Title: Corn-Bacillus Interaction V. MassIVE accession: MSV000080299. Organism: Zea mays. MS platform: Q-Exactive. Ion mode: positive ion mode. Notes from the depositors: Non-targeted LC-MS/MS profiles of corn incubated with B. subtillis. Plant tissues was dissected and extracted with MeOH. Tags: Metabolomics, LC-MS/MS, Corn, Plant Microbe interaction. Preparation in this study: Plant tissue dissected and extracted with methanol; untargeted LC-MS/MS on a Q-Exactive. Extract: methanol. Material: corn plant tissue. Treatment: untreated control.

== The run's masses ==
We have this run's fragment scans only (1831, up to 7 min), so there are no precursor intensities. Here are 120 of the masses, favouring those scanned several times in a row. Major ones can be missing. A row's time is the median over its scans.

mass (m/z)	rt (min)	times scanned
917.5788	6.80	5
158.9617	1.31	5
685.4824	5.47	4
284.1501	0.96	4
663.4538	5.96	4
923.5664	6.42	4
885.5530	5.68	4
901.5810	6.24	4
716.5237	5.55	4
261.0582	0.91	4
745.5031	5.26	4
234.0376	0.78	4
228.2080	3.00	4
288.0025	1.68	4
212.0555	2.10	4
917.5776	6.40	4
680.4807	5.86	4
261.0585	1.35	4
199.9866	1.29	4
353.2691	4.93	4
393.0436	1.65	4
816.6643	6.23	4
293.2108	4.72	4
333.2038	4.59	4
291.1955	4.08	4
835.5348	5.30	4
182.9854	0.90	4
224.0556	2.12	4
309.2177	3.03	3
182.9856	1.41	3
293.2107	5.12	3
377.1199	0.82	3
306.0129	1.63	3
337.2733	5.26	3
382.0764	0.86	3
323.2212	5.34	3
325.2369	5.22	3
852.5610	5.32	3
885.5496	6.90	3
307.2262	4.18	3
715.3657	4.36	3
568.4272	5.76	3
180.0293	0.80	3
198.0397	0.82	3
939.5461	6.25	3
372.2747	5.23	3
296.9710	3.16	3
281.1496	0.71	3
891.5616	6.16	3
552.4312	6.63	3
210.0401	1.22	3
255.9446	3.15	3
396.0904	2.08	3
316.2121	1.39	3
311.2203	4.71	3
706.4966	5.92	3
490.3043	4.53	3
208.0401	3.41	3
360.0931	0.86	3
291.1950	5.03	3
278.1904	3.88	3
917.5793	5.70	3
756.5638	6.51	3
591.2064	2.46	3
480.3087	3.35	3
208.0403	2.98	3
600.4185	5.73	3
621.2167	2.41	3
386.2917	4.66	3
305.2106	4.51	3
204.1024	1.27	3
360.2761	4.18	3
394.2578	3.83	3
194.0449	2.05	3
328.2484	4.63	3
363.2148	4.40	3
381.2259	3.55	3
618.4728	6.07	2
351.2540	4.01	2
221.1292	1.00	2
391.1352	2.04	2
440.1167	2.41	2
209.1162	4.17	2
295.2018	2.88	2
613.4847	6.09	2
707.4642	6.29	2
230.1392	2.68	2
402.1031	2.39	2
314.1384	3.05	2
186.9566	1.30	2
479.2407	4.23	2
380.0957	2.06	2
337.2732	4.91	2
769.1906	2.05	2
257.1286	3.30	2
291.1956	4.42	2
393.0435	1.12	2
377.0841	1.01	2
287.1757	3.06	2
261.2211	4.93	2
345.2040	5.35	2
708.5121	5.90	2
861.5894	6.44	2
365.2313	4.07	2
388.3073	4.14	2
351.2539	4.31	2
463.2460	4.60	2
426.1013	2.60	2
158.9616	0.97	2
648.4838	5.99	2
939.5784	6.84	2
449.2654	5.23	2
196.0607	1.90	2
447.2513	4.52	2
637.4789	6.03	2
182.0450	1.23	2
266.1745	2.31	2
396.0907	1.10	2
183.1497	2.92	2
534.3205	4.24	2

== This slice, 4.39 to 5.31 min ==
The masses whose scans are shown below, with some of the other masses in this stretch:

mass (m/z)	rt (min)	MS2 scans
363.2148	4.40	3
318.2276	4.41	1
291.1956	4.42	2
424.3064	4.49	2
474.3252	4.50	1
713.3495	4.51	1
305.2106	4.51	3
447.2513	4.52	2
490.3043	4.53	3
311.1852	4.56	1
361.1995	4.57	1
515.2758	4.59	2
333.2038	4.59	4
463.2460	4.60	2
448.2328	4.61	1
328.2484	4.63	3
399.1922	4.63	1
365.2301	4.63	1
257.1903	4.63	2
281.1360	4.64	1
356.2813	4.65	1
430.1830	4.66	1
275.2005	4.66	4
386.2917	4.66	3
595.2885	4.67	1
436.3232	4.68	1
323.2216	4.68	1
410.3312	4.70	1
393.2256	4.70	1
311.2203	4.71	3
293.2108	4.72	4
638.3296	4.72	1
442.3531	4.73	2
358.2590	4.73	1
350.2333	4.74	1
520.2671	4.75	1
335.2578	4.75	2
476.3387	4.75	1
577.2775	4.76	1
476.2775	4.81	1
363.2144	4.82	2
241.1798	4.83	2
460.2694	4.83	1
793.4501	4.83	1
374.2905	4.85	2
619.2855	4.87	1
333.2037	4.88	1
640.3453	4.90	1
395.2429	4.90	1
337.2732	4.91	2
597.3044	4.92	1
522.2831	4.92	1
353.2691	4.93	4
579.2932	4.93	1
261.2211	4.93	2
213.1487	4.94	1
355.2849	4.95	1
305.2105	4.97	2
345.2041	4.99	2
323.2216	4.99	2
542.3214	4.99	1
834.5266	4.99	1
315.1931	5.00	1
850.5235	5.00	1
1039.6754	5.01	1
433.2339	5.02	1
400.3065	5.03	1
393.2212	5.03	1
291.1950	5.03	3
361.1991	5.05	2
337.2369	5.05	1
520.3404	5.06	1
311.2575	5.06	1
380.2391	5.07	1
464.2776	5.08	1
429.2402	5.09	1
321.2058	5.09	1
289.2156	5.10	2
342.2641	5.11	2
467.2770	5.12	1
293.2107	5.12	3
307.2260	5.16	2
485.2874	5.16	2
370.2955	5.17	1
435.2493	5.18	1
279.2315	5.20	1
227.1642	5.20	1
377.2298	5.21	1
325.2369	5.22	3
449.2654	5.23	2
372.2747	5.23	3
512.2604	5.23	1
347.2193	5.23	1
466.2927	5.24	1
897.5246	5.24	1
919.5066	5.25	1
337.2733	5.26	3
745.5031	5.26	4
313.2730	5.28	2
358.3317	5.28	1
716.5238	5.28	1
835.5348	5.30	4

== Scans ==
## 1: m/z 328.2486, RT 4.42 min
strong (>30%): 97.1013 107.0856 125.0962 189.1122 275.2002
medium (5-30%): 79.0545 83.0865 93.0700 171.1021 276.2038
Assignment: Ion C18H34NO4+, likely [M+NH4]+ of C18H30O4; structure open.
Peak formulas, by exact mass: 79.0545: C6H7+; 83.0865: C6H11+; 93.0700: C7H9+; 97.1013: C7H13+; 107.0856: C8H11+; 125.0962: C8H13O+; 171.1021: C9H15O3+ loss of C9H19NO; 189.1122: C9H17O4+ loss of C9H17N; 275.2002: C18H27O2+ loss of 2 H2O + NH3

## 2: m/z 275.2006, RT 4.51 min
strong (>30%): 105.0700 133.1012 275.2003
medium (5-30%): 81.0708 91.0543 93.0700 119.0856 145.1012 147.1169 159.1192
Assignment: The ion is C18H27O2+. Class: Fatty Acyls.
Peak formulas, by exact mass: 81.0708: C6H9+ loss of C12H18O2; 91.0543: C7H7+ loss of C11H20O2; 93.0700: C7H9+ loss of C11H18O2; 105.0700: C8H9+ loss of C10H18O2; 119.0856: C9H11+ loss of C9H16O2; 133.1012: C10H13+ loss of C8H14O2; 145.1012: C11H13+ loss of C7H14O2; 147.1169: C11H15+ loss of C7H12O2; 275.2003: C18H27O2+ (precursor)

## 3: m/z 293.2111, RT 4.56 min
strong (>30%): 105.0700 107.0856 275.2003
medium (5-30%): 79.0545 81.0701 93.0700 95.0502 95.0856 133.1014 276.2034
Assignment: The ion is C18H29O3+.
Peak formulas, by exact mass: 79.0545: C6H7+; 81.0701: C6H9+; 93.0700: C7H9+; 95.0502: C6H7O+ loss of C12H22O2; 95.0856: C7H11+ loss of C11H18O3; 105.0700: C8H9+ loss of C10H20O3; 107.0856: C8H11+ loss of C10H18O3; 133.1014: C10H13+ loss of C8H16O3; 275.2003: C18H27O2+ loss of H2O

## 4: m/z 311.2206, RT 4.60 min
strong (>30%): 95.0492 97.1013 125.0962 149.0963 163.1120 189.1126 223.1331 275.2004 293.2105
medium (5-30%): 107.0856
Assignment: Comes out with scan 1, and together they fit one molecule, C18H30O4, as [M+NH4]+ there and [M+H]+ here. The ion is then C18H31O4+.
Peak formulas, by exact mass: 95.0492: C6H7O+; 97.1013: C7H13+; 107.0856: C8H11+; 125.0962: C8H13O+ loss of C10H18O3; 149.0963: C10H13O+ loss of C8H18O3; 163.1120: C11H15O+ loss of C7H16O3; 189.1126: C9H17O4+ loss of C9H14; 223.1331: C13H19O3+ loss of C5H12O; 275.2004: C18H27O2+ loss of 2 H2O; 293.2105: C18H29O3+ loss of H2O

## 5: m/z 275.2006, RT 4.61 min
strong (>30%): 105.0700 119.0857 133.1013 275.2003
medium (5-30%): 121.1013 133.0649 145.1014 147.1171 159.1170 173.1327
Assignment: The ion is C18H27O2+. Class: Fatty Acyls.
Peak formulas, by exact mass: 105.0700: C8H9+ loss of C10H18O2; 119.0857: C9H11+ loss of C9H16O2; 121.1013: C9H13+ loss of C9H14O2; 133.0649: C9H9O+ loss of C9H18O; 133.1013: C10H13+ loss of C8H14O2; 145.1014: C11H13+ loss of C7H14O2; 147.1171: C11H15+ loss of C7H12O2; 159.1170: C12H15+ loss of C6H12O2; 173.1327: C13H17+ loss of C5H10O2; 275.2003: C18H27O2+ (precursor)

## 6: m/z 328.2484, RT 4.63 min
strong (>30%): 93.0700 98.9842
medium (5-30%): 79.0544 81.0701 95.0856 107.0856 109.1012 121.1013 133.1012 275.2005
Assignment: Ion C18H34NO4+, likely [M+NH4]+ of C18H30O4; structure open.
Peak formulas, by exact mass: 79.0544: C6H7+; 81.0701: C6H9+; 93.0700: C7H9+; 95.0856: C7H11+; 107.0856: C8H11+; 109.1012: C8H13+; 121.1013: C9H13+; 133.1012: C10H13+; 275.2005: C18H27O2+ loss of 2 H2O + NH3

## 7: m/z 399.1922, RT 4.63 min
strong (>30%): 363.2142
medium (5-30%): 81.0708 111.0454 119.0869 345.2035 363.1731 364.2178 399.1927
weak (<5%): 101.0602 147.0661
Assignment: Ion C19H33ClNaO5+, likely [M+Na]+ of C19H33ClO5; structure open.
Structure candidates for C19H33ClO5 [M+Na]+, most likely first: O=C(O)CCCCCCC1C(O)CC(O)C1C(O)=CCCCCCCl, p=0.07; O=C(O)CCCCCCC1C(O)CC(O)C1C=CC(O)CCCCCl, p=0.04; none of these, p=0.89
Peak formulas, by exact mass: 81.0708: C6H9+; 101.0602: C5H9O2+; 147.0661: C6H11O4+; 363.2142: C19H32NaO5+ loss of HCl; 399.1927: C19H33ClNaO5+ (precursor)

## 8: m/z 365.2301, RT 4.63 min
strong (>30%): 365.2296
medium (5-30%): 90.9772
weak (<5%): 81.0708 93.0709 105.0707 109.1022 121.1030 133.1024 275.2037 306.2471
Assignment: Ion C19H34NaO5+, likely [M+Na]+ of C19H34O5; structure open. This ion alone may not settle the call.
Peak formulas, by exact mass: 81.0708: C6H9+; 93.0709: C7H9+; 105.0707: C8H9+; 109.1022: C8H13+; 133.1024: C10H13+; 365.2296: C19H34NaO5+ (precursor)

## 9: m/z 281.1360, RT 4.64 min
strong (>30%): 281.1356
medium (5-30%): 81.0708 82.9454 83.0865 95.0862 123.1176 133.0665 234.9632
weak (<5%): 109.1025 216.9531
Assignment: By mass alone: 123.1176 C9H15+, 109.1025 C8H13+, 95.0862 C7H11+, 83.0865 C6H11+, 81.0708 C6H9+.

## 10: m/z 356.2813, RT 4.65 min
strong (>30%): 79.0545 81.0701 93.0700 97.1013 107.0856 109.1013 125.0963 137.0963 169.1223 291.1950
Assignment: Best ion formula, uncertain: C20H38NO4+. This scan alone may not settle the call.
Peak formulas, by exact mass: 79.0545: C6H7+; 81.0701: C6H9+; 93.0700: C7H9+; 97.1013: C7H13+; 107.0856: C8H11+; 109.1013: C8H13+; 125.0963: C8H13O+; 137.0963: C9H13O+; 169.1223: C10H17O2+ loss of C10H21NO2

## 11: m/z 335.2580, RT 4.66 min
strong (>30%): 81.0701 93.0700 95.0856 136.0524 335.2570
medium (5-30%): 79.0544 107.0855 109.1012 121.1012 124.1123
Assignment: The ion is C21H35O3+.
Peak formulas, by exact mass: 79.0544: C6H7+; 81.0701: C6H9+; 93.0700: C7H9+; 95.0856: C7H11+; 107.0855: C8H11+; 109.1012: C8H13+; 121.1012: C9H13+; 136.0524: C8H8O2+•; 335.2570: C21H35O3+ (precursor)

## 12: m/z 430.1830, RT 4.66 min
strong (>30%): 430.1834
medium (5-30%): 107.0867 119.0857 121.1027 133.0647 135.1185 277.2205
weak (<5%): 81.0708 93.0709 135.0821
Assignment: Best ion formula, uncertain: C21H29NNaO7+. This ion alone may not settle the call.
Peak formulas, by exact mass: 81.0708: C6H9+; 93.0709: C7H9+; 107.0867: C8H11+; 119.0857: C9H11+; 133.0647: C9H9O+; 430.1834: C21H29NNaO7+ (precursor)

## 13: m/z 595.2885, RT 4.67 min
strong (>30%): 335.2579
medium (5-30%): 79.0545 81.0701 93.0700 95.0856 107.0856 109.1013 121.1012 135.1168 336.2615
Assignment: Likely the lipid LPI 18:3 (C27H47O12P, [M+H]+).
Peak formulas, by exact mass: 79.0545: C6H7+; 81.0701: C6H9+; 93.0700: C7H9+; 95.0856: C7H11+; 107.0856: C8H11+; 109.1013: C8H13+; 121.1012: C9H13+; 135.1168: C10H15+; 335.2579: C21H35O3+

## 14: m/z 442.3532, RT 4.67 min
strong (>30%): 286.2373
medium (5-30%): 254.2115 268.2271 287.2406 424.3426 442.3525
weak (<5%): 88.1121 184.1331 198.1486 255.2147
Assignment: Best ion formula, uncertain: C25H48NO5+.
Peak formulas, by exact mass: 254.2115: C15H28NO2+ loss of C10H20O3; 268.2271: C16H30NO2+ loss of C9H18O3; 286.2373: C16H32NO3+ loss of C9H16O2; 424.3426: C25H46NO4+ loss of H2O; 442.3525: C25H48NO5+ (precursor)

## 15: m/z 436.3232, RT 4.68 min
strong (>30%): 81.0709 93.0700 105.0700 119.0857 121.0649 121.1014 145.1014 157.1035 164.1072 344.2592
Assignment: By mass alone: 145.1014 C11H13+, 121.1014 C9H13+, 119.0857 C9H11+, 105.0700 C8H9+, 93.0700 C7H9+, 81.0709 C6H9+. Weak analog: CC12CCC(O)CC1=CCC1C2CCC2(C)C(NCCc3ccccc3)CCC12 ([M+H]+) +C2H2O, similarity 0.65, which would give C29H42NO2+.

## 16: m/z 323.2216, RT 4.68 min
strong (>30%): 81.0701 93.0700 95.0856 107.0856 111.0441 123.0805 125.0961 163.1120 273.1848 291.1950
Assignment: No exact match. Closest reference: FA 18:3;O2 ([M+H-H2O]+ 293.2111), shifted by +30.0106 (+CH2O). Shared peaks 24, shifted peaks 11. Ion formula C19H31O4+. The formula is firmer than the structure.
Peak formulas, by exact mass: 81.0701: C6H9+; 93.0700: C7H9+; 95.0856: C7H11+; 107.0856: C8H11+; 111.0441: C6H7O2+; 123.0805: C8H11O+; 125.0961: C8H13O+ loss of C11H18O3; 163.1120: C11H15O+ loss of C8H16O3

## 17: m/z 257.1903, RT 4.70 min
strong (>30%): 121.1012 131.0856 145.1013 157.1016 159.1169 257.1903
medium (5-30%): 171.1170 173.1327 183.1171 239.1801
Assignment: The ion is C18H25O+.
Peak formulas, by exact mass: 121.1012: C9H13+ loss of C9H12O; 131.0856: C10H11+ loss of C8H14O; 145.1013: C11H13+ loss of C7H12O; 157.1016: C12H13+ loss of C6H12O; 159.1169: C12H15+ loss of C6H10O; 171.1170: C13H15+ loss of C5H10O; 173.1327: C13H17+ loss of C5H8O; 183.1171: C14H15+ loss of C4H10O; 239.1801: C18H23+ loss of H2O; 257.1903: C18H25O+ (precursor)

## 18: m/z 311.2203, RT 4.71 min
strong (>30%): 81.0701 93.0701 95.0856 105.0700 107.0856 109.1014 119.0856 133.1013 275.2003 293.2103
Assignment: This mass peaks at the same time as that of scan 1, and together they fit one molecule, C18H30O4, as [M+NH4]+ there and [M+H]+ here. The ion is then C18H31O4+.
Peak formulas, by exact mass: 81.0701: C6H9+; 93.0701: C7H9+; 95.0856: C7H11+; 105.0700: C8H9+; 107.0856: C8H11+; 109.1014: C8H13+; 119.0856: C9H11+ loss of C9H20O4; 133.1013: C10H13+ loss of C8H18O4; 275.2003: C18H27O2+ loss of 2 H2O; 293.2103: C18H29O3+ loss of H2O

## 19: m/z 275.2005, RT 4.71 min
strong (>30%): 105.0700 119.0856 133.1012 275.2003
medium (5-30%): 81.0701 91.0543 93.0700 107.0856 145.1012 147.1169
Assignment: The ion is C18H27O2+.
Peak formulas, by exact mass: 81.0701: C6H9+ loss of C12H18O2; 91.0543: C7H7+ loss of C11H20O2; 93.0700: C7H9+ loss of C11H18O2; 105.0700: C8H9+ loss of C10H18O2; 107.0856: C8H11+ loss of C10H16O2; 119.0856: C9H11+ loss of C9H16O2; 133.1012: C10H13+ loss of C8H14O2; 145.1012: C11H13+ loss of C7H14O2; 147.1169: C11H15+ loss of C7H12O2; 275.2003: C18H27O2+ (precursor)

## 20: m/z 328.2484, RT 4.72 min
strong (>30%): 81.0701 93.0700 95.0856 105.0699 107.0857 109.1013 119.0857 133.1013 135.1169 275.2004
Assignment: The ion is C18H34NO4+.
Peak formulas, by exact mass: 81.0701: C6H9+; 93.0700: C7H9+; 95.0856: C7H11+; 105.0699: C8H9+; 107.0857: C8H11+; 109.1013: C8H13+; 119.0857: C9H11+; 133.1013: C10H13+; 135.1169: C10H15+ loss of C8H19NO4; 275.2004: C18H27O2+ loss of 2 H2O + NH3

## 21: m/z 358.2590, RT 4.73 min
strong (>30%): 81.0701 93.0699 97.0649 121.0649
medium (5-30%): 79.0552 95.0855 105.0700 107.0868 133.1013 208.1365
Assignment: Ion C19H36NO5+, likely [M+NH4]+ of C19H32O5; structure open.
Peak formulas, by exact mass: 79.0552: C6H7+; 81.0701: C6H9+; 93.0699: C7H9+; 95.0855: C7H11+; 97.0649: C6H9O+; 105.0700: C8H9+; 107.0868: C8H11+; 121.0649: C8H9O+; 133.1013: C10H13+

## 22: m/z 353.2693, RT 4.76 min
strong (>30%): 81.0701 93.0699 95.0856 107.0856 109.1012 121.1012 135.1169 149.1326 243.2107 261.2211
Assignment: The ion is C21H37O4+.
Peak formulas, by exact mass: 81.0701: C6H9+; 93.0699: C7H9+; 95.0856: C7H11+; 107.0856: C8H11+; 109.1012: C8H13+; 121.1012: C9H13+; 135.1169: C10H15+; 149.1326: C11H17+; 243.2107: C18H27+; 261.2211: C18H29O+ loss of C3H8O3

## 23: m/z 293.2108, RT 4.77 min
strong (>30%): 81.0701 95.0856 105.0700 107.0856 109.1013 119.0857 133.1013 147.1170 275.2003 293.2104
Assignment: The ion is C18H29O3+. Class: Fatty Acyls.
Peak formulas, by exact mass: 81.0701: C6H9+; 95.0856: C7H11+ loss of C11H18O3; 105.0700: C8H9+ loss of C10H20O3; 107.0856: C8H11+ loss of C10H18O3; 109.1013: C8H13+ loss of C10H16O3; 119.0857: C9H11+ loss of C9H18O3; 133.1013: C10H13+ loss of C8H16O3; 147.1170: C11H15+ loss of C7H14O3; 275.2003: C18H27O2+ loss of H2O; 293.2104: C18H29O3+ (precursor)

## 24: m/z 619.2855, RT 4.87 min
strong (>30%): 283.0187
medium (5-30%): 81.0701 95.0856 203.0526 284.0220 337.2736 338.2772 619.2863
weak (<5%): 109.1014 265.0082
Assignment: Lipid LPI 18:2 (C27H49O12P, [M+Na]+); chains and positions are not fixed.
Peak formulas, by exact mass: 81.0701: C6H9+; 95.0856: C7H11+; 203.0526: C6H12NaO6+; 265.0082: C6H11NaO8P+; 283.0187: C6H13NaO9P+; 619.2863: C27H49NaO12P+ (precursor)

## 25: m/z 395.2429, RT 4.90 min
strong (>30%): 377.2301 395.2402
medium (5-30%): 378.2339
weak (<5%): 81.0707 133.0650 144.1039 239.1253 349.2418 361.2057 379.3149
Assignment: Best ion formula, uncertain: C20H36NaO6+.
Structure candidates for C20H36O6 [M+Na]+, most likely first: 13,14-Dihydro-19R-hydroxy-PGE1, CC(O)CCCC(O)CCC1C(O)CC(=O)C1CCCCCCC(=O)O, p=0.06; TXB1, CCCCCC(O)C=CC1OC(O)CC(O)C1CCCCCCC(=O)O, p=0.04; none of these, p=0.90
Peak formulas, by exact mass: 81.0707: C6H9+; 133.0650: C9H9O+; 239.1253: C11H20NaO4+ loss of C9H16O2; 377.2301: C20H34NaO5+ loss of H2O; 395.2402: C20H36NaO6+ (precursor)

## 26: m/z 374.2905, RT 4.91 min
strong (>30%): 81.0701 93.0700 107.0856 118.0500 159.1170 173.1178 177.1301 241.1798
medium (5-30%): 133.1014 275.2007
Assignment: The ion is C20H40NO5+. This scan alone may not settle the call.
Peak formulas, by exact mass: 81.0701: C6H9+; 93.0700: C7H9+; 107.0856: C8H11+; 133.1014: C10H13+; 159.1170: C12H15+; 173.1178: C9H17O3+; 241.1798: C14H25O3+ loss of C6H15NO2; 275.2007: C18H27O2+

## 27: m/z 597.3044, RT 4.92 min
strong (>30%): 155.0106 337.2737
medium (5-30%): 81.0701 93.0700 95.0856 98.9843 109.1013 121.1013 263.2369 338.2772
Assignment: Appears at about the same time as scan 24, and together they fit one molecule, C27H49O12P, as [M+Na]+ there and [M+H]+ here. A weak lead: LPI 18:2, C27H49O12P, [M+H]+.
Peak formulas, by exact mass: 81.0701: C6H9+; 93.0700: C7H9+; 95.0856: C7H11+; 98.9843: H4O4P+; 109.1013: C8H13+; 121.1013: C9H13+; 155.0106: C3H8O5P+; 263.2369: C18H31O+; 337.2737: C21H37O3+

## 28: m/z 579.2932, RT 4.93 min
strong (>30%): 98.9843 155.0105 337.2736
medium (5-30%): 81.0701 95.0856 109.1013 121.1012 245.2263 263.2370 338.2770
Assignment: Best ion formula, uncertain: C27H48O11P+.
Peak formulas, by exact mass: 81.0701: C6H9+; 95.0856: C7H11+; 98.9843: H4O4P+; 109.1013: C8H13+; 121.1012: C9H13+; 155.0105: C3H8O5P+; 245.2263: C18H29+; 263.2370: C18H31O+; 337.2736: C21H37O3+

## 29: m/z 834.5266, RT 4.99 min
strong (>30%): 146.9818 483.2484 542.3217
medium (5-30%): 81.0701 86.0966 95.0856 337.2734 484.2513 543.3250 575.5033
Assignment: By mass alone: 95.0856 C7H11+, 86.0966 C5H12N+, 81.0701 C6H9+.

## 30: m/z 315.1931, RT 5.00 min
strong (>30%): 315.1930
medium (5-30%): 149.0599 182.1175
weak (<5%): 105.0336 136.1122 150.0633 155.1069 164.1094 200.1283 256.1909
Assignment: Tentatively 2-nonoxyethyl benzoate, CCCCCCCCCOCCOC(=O)c1ccccc1 (C18H28O3, [M+Na]+).
Structure candidates for C18H28O3 [M+Na]+, most likely first: 2-nonoxyethyl benzoate, CCCCCCCCCOCCOC(=O)c1ccccc1, p=0.66; none of these, p=0.34
Peak formulas, by exact mass: 105.0336: C7H5O+; 149.0599: C9H9O2+ loss of C9H19NaO; 155.1069: C9H15O2+ loss of C9H13NaO; 315.1930: C18H28NaO3+ (precursor)

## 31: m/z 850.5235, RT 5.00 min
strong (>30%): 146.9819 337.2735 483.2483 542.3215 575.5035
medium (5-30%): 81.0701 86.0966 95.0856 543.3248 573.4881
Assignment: By mass alone: 95.0856 C7H11+, 86.0966 C5H12N+, 81.0701 C6H9+.

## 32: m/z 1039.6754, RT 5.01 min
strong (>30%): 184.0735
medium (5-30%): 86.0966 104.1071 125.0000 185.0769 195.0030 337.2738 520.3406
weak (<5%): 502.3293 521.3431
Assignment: Best ion formula, uncertain: C52H101N2O14P2+. Class: Glycerophospholipids.
Peak formulas, by exact mass: 86.0966: C5H12N+; 104.1071: C5H14NO+; 125.0000: C2H6O4P+; 184.0735: C5H15NO4P+; 337.2738: C21H37O3+

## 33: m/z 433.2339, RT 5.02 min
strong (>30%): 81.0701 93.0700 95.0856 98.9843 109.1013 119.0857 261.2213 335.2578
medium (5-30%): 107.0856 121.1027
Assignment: Ion C21H38O7P+, likely [M+H]+ of C21H37O7P; structure open.
Peak formulas, by exact mass: 81.0701: C6H9+; 93.0700: C7H9+; 95.0856: C7H11+; 98.9843: H4O4P+; 107.0856: C8H11+; 109.1013: C8H13+; 119.0857: C9H11+; 261.2213: C18H29O+ loss of C3H9O6P; 335.2578: C21H35O3+ loss of H3PO4

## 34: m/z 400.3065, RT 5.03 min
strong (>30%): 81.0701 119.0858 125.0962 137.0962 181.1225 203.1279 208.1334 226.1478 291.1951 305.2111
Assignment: Best ion formula, uncertain: C22H42NO5+.
Peak formulas, by exact mass: 81.0701: C6H9+; 119.0858: C9H11+; 125.0962: C8H13O+; 137.0962: C9H13O+; 181.1225: C11H17O2+; 203.1279: C10H19O4+ loss of C12H23NO; 208.1334: C12H18NO2+; 305.2111: C19H29O3+

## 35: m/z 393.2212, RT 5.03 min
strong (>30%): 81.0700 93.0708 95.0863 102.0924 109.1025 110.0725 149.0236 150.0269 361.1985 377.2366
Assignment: By mass alone: 109.1025 C8H13+, 102.0924 C5H12NO+, 95.0863 C7H11+, 93.0708 C7H9+, 81.0700 C6H9+.

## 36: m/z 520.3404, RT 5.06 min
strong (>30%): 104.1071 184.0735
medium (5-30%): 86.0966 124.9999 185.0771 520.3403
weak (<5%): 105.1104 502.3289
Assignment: [M+H]+ of LPC 18:2, C26H50NO7P (rule-based lipid annotation). The chain is known only by its carbons and double bonds.
Peak formulas, by exact mass: 86.0966: C5H12N+; 104.1071: C5H14NO+; 124.9999: C2H6O4P+; 184.0735: C5H15NO4P+; 502.3289: C26H49NO6P+ loss of H2O; 520.3403: C26H51NO7P+ (precursor)

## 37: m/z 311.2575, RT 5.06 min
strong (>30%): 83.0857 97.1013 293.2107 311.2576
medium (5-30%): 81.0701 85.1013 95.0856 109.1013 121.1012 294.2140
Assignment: The ion is C19H35O3+. Class: Glycerolipids.
Peak formulas, by exact mass: 81.0701: C6H9+; 83.0857: C6H11+; 85.1013: C6H13+; 95.0856: C7H11+; 97.1013: C7H13+; 109.1013: C8H13+; 121.1012: C9H13+ loss of C10H22O3; 311.2576: C19H35O3+ (precursor)

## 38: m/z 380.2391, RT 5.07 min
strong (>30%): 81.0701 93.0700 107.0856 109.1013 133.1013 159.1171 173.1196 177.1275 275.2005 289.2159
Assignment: Best ion formula, uncertain: C19H35NNaO5+. This ion alone may not settle the call.
Peak formulas, by exact mass: 81.0701: C6H9+; 93.0700: C7H9+; 107.0856: C8H11+; 109.1013: C8H13+; 133.1013: C10H13+; 159.1171: C12H15+; 173.1196: C12H15N+•; 177.1275: C12H17O+

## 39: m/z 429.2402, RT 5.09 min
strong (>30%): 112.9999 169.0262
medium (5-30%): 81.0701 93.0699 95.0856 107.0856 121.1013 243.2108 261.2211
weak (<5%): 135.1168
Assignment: By mass alone: 121.1013 C9H13+, 107.0856 C8H11+, 95.0856 C7H11+, 93.0699 C7H9+, 81.0701 C6H9+. Tentative formulas, best first: C22H38O6P+, score 0.46.

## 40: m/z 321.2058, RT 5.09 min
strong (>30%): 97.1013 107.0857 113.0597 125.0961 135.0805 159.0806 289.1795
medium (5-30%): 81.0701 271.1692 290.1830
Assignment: Ion C19H29O4+, likely [M+H]+ of C19H28O4; structure open.
Peak formulas, by exact mass: 81.0701: C6H9+; 97.1013: C7H13+; 107.0857: C8H11+; 113.0597: C6H9O2+; 125.0961: C8H13O+ loss of C11H16O3; 135.0805: C9H11O+ loss of C10H18O3; 159.0806: C11H11O+ loss of C8H18O3; 271.1692: C18H23O2+; 289.1795: C18H25O3+ loss of CH4O

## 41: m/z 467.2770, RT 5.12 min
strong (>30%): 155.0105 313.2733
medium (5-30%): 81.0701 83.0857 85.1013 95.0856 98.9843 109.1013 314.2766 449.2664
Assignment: Best ion formula, uncertain: C22H44O8P+.
Peak formulas, by exact mass: 81.0701: C6H9+; 83.0857: C6H11+; 85.1013: C6H13+; 95.0856: C7H11+; 98.9843: H4O4P+; 109.1013: C8H13+; 155.0105: C3H8O5P+; 313.2733: C19H37O3+ loss of C3H7O5P; 449.2664: C22H42O7P+ loss of H2O

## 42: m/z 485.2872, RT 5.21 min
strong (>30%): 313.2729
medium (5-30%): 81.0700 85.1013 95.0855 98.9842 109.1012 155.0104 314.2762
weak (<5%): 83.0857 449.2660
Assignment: LPG 16:0, C22H45O9P, [M+H]+ (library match).
Peak formulas, by exact mass: 109.1012: C8H13+; 155.0104: C3H8O5P+; 313.2729: C19H37O3+ loss of C3H9O6P; 449.2660: C22H42O7P+ loss of 2 H2O

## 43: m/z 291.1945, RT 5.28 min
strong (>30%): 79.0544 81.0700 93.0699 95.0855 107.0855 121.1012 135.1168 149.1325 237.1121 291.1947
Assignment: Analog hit: FA 18:3;O | [M+H-H2O]+ | delta +13.9793 | +O -H2. 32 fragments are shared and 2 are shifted. Ion formula C18H27O3+. Reads as CH2 oxidized to a carbonyl. The link is tentative.
Peak formulas, by exact mass: 79.0544: C6H7+; 81.0700: C6H9+; 93.0699: C7H9+ loss of C11H18O3; 95.0855: C7H11+ loss of C11H16O3; 107.0855: C8H11+ loss of C10H16O3; 121.1012: C9H13+ loss of C9H14O3; 135.1168: C10H15+ loss of C8H12O3; 149.1325: C11H17+ loss of C7H10O3; 291.1947: C18H27O3+ (precursor)

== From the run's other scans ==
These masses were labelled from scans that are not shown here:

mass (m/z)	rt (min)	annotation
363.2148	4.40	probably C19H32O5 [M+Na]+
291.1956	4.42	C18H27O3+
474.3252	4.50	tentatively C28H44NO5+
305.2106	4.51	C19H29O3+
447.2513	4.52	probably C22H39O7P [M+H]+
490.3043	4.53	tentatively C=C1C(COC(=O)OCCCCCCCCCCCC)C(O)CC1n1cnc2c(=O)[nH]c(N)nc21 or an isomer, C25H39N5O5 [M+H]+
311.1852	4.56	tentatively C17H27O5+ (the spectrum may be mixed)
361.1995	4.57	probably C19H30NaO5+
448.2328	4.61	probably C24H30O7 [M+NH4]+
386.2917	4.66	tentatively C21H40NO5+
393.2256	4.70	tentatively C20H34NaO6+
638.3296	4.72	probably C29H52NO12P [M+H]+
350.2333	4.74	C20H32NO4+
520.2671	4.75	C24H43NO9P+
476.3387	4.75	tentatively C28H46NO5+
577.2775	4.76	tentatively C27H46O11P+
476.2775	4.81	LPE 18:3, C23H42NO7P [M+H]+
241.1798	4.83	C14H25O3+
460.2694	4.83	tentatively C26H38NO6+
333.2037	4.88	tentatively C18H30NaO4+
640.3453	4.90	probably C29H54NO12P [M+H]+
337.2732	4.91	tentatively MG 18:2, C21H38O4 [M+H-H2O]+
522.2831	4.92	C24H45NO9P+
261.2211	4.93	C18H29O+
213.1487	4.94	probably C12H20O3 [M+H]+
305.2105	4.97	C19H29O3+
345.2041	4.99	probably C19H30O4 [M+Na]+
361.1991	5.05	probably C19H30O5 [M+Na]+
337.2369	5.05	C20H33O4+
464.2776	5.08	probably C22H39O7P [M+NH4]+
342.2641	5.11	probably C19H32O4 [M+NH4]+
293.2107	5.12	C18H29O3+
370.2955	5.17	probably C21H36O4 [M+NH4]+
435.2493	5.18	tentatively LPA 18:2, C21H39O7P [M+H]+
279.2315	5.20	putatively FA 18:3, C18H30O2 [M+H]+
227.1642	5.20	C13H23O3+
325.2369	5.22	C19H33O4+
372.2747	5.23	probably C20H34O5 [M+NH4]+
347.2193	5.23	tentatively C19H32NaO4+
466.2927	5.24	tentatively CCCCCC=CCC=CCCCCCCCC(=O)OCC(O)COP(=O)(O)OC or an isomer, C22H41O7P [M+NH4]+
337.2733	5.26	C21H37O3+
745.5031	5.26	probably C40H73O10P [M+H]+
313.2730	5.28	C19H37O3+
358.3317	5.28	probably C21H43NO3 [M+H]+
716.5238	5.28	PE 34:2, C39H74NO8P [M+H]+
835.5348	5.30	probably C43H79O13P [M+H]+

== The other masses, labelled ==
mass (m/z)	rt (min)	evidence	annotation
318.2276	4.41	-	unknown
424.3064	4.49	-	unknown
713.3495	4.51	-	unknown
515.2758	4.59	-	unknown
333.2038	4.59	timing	probably [M+Na]+ of the molecule that gives 328.2484 (C18H30O4)
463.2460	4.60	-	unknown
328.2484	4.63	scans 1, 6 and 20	probably C18H30O4 [M+NH4]+
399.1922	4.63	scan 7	probably C19H33ClO5 [M+Na]+
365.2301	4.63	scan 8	probably C19H34O5 [M+Na]+
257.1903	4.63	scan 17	C18H25O+
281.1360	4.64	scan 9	unknown
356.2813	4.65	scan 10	tentatively C20H38NO4+
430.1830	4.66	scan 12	tentatively C21H29NNaO7+
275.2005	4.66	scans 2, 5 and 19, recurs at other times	C18H27O2+ (perhaps background, or a peak's tail)
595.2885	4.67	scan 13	likely LPI 18:3, C27H47O12P [M+H]+
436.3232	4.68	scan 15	unknown
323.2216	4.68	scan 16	C19H31O4+
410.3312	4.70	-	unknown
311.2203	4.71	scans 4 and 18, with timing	probably [M+H]+ of the molecule that gives 328.2484 (C18H30O4)
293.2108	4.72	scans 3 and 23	C18H29O3+
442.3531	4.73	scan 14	tentatively C25H48NO5+
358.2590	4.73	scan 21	probably C19H32O5 [M+NH4]+
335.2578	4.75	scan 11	C21H35O3+
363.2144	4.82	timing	probably [M+Na]+ of the molecule that gives 358.2590 (C19H32O5)
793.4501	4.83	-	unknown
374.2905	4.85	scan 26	probably C20H40NO5+
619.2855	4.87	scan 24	LPI 18:2, C27H49O12P [M+Na]+
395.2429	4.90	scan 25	tentatively C20H36NaO6+
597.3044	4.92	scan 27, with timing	probably [M+H]+ of the molecule that gives 619.2855 (LPI 18:2)
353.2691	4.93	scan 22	C21H37O4+
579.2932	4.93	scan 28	tentatively C27H48O11P+
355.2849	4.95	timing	probably [M+H]+ of the molecule that gives 337.2732 (tentatively MG 18:2)
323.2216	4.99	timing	probably [M+H]+ of the molecule that gives 345.2041 (C19H30O4)
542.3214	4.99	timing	probably [M+Na]+ of the molecule that gives 520.3404 (LPC 18:2)
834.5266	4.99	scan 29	unknown
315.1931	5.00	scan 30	tentatively 2-nonoxyethyl benzoate, C18H28O3 [M+Na]+, usually a lab contaminant
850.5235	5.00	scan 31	unknown
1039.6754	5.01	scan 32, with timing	probably [2M+H]+ of the molecule that gives 520.3404 (LPC 18:2)
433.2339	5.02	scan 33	probably C21H37O7P [M+H]+
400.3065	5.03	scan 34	tentatively C22H42NO5+
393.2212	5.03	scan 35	unknown
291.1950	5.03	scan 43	C18H27O3+
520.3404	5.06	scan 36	LPC 18:2, C26H50NO7P [M+H]+
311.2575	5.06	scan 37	C19H35O3+
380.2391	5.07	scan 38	tentatively C19H35NNaO5+
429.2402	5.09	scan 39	unknown
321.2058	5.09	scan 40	probably C19H28O4 [M+H]+
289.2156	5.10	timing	probably [M+H-2H2O]+ of the molecule that gives 342.2641 (C19H32O4)
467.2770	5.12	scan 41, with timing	probably [M+H-H2O]+ of the molecule that gives 485.2874 (putatively LPG 16:0)
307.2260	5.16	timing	probably [M+H-H2O]+ of the molecule that gives 342.2641 (C19H32O4)
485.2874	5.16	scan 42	putatively LPG 16:0, C22H45O9P [M+H]+
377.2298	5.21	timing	probably [M+Na]+ of the molecule that gives 372.2747 (C20H34O5)
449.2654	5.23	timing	probably [M+H]+ of the molecule that gives 466.2927 (tentatively CCCCCC=CCC=CCCCCCCCC(=O)OCC(O)COP(=O)(O)OC or an isomer)
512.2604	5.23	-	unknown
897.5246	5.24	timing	probably [2M+H]+ of the molecule that gives 466.2927 (tentatively CCCCCC=CCC=CCCCCCCCC(=O)OCC(O)COP(=O)(O)OC or an isomer)
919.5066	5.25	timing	probably [2M+Na]+ of the molecule that gives 466.2927 (tentatively CCCCCC=CCC=CCCCCCCCC(=O)OCC(O)COP(=O)(O)OC or an isomer)

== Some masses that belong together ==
- At 4.63 min, 3 masses probably come from one molecule, C18H30O4: 328.2484 [M+NH4]+, 311.2203 [M+H]+ and 333.2038 [M+Na]+.
- At 4.73 min, 2 masses probably come from one molecule, C19H32O5: 358.2590 [M+NH4]+ and 363.2144 [M+Na]+.
- At 4.87 min, 2 masses probably come from one molecule, LPI 18:2 (C27H49O12P): 619.2855 [M+Na]+ and 597.3044 [M+H]+.
- At 4.91 min, 2 masses probably come from one molecule, tentatively MG 18:2 (C21H38O4): 337.2732 [M+H-H2O]+ and 355.2849 [M+H]+.
- At 4.99 min, 2 masses probably come from one molecule, C19H30O4: 345.2041 [M+Na]+ and 323.2216 [M+H]+.
- At 5.06 min, 3 masses probably come from one molecule, LPC 18:2 (C26H50NO7P): 520.3404 [M+H]+, 542.3214 [M+Na]+ and 1039.6754 [2M+H]+.
- At 5.11 min, 3 masses probably come from one molecule, C19H32O4: 342.2641 [M+NH4]+, 307.2260 [M+H-H2O]+ and 289.2156 [M+H-2H2O]+.
- At 5.16 min, 2 masses probably come from one molecule, putatively LPG 16:0 (C22H45O9P): 485.2874 [M+H]+ and 467.2770 [M+H-H2O]+.
- At 5.23 min, 2 masses probably come from one molecule, C20H34O5: 372.2747 [M+NH4]+ and 377.2298 [M+Na]+.
- At 5.24 min, 4 masses probably come from one molecule, tentatively CCCCCC=CCC=CCCCCCCCC(=O)OCC(O)COP(=O)(O)OC or an isomer (C22H41O7P): 466.2927 [M+NH4]+, 449.2654 [M+H]+, 897.5246 [2M+H]+ and 919.5066 [2M+Na]+.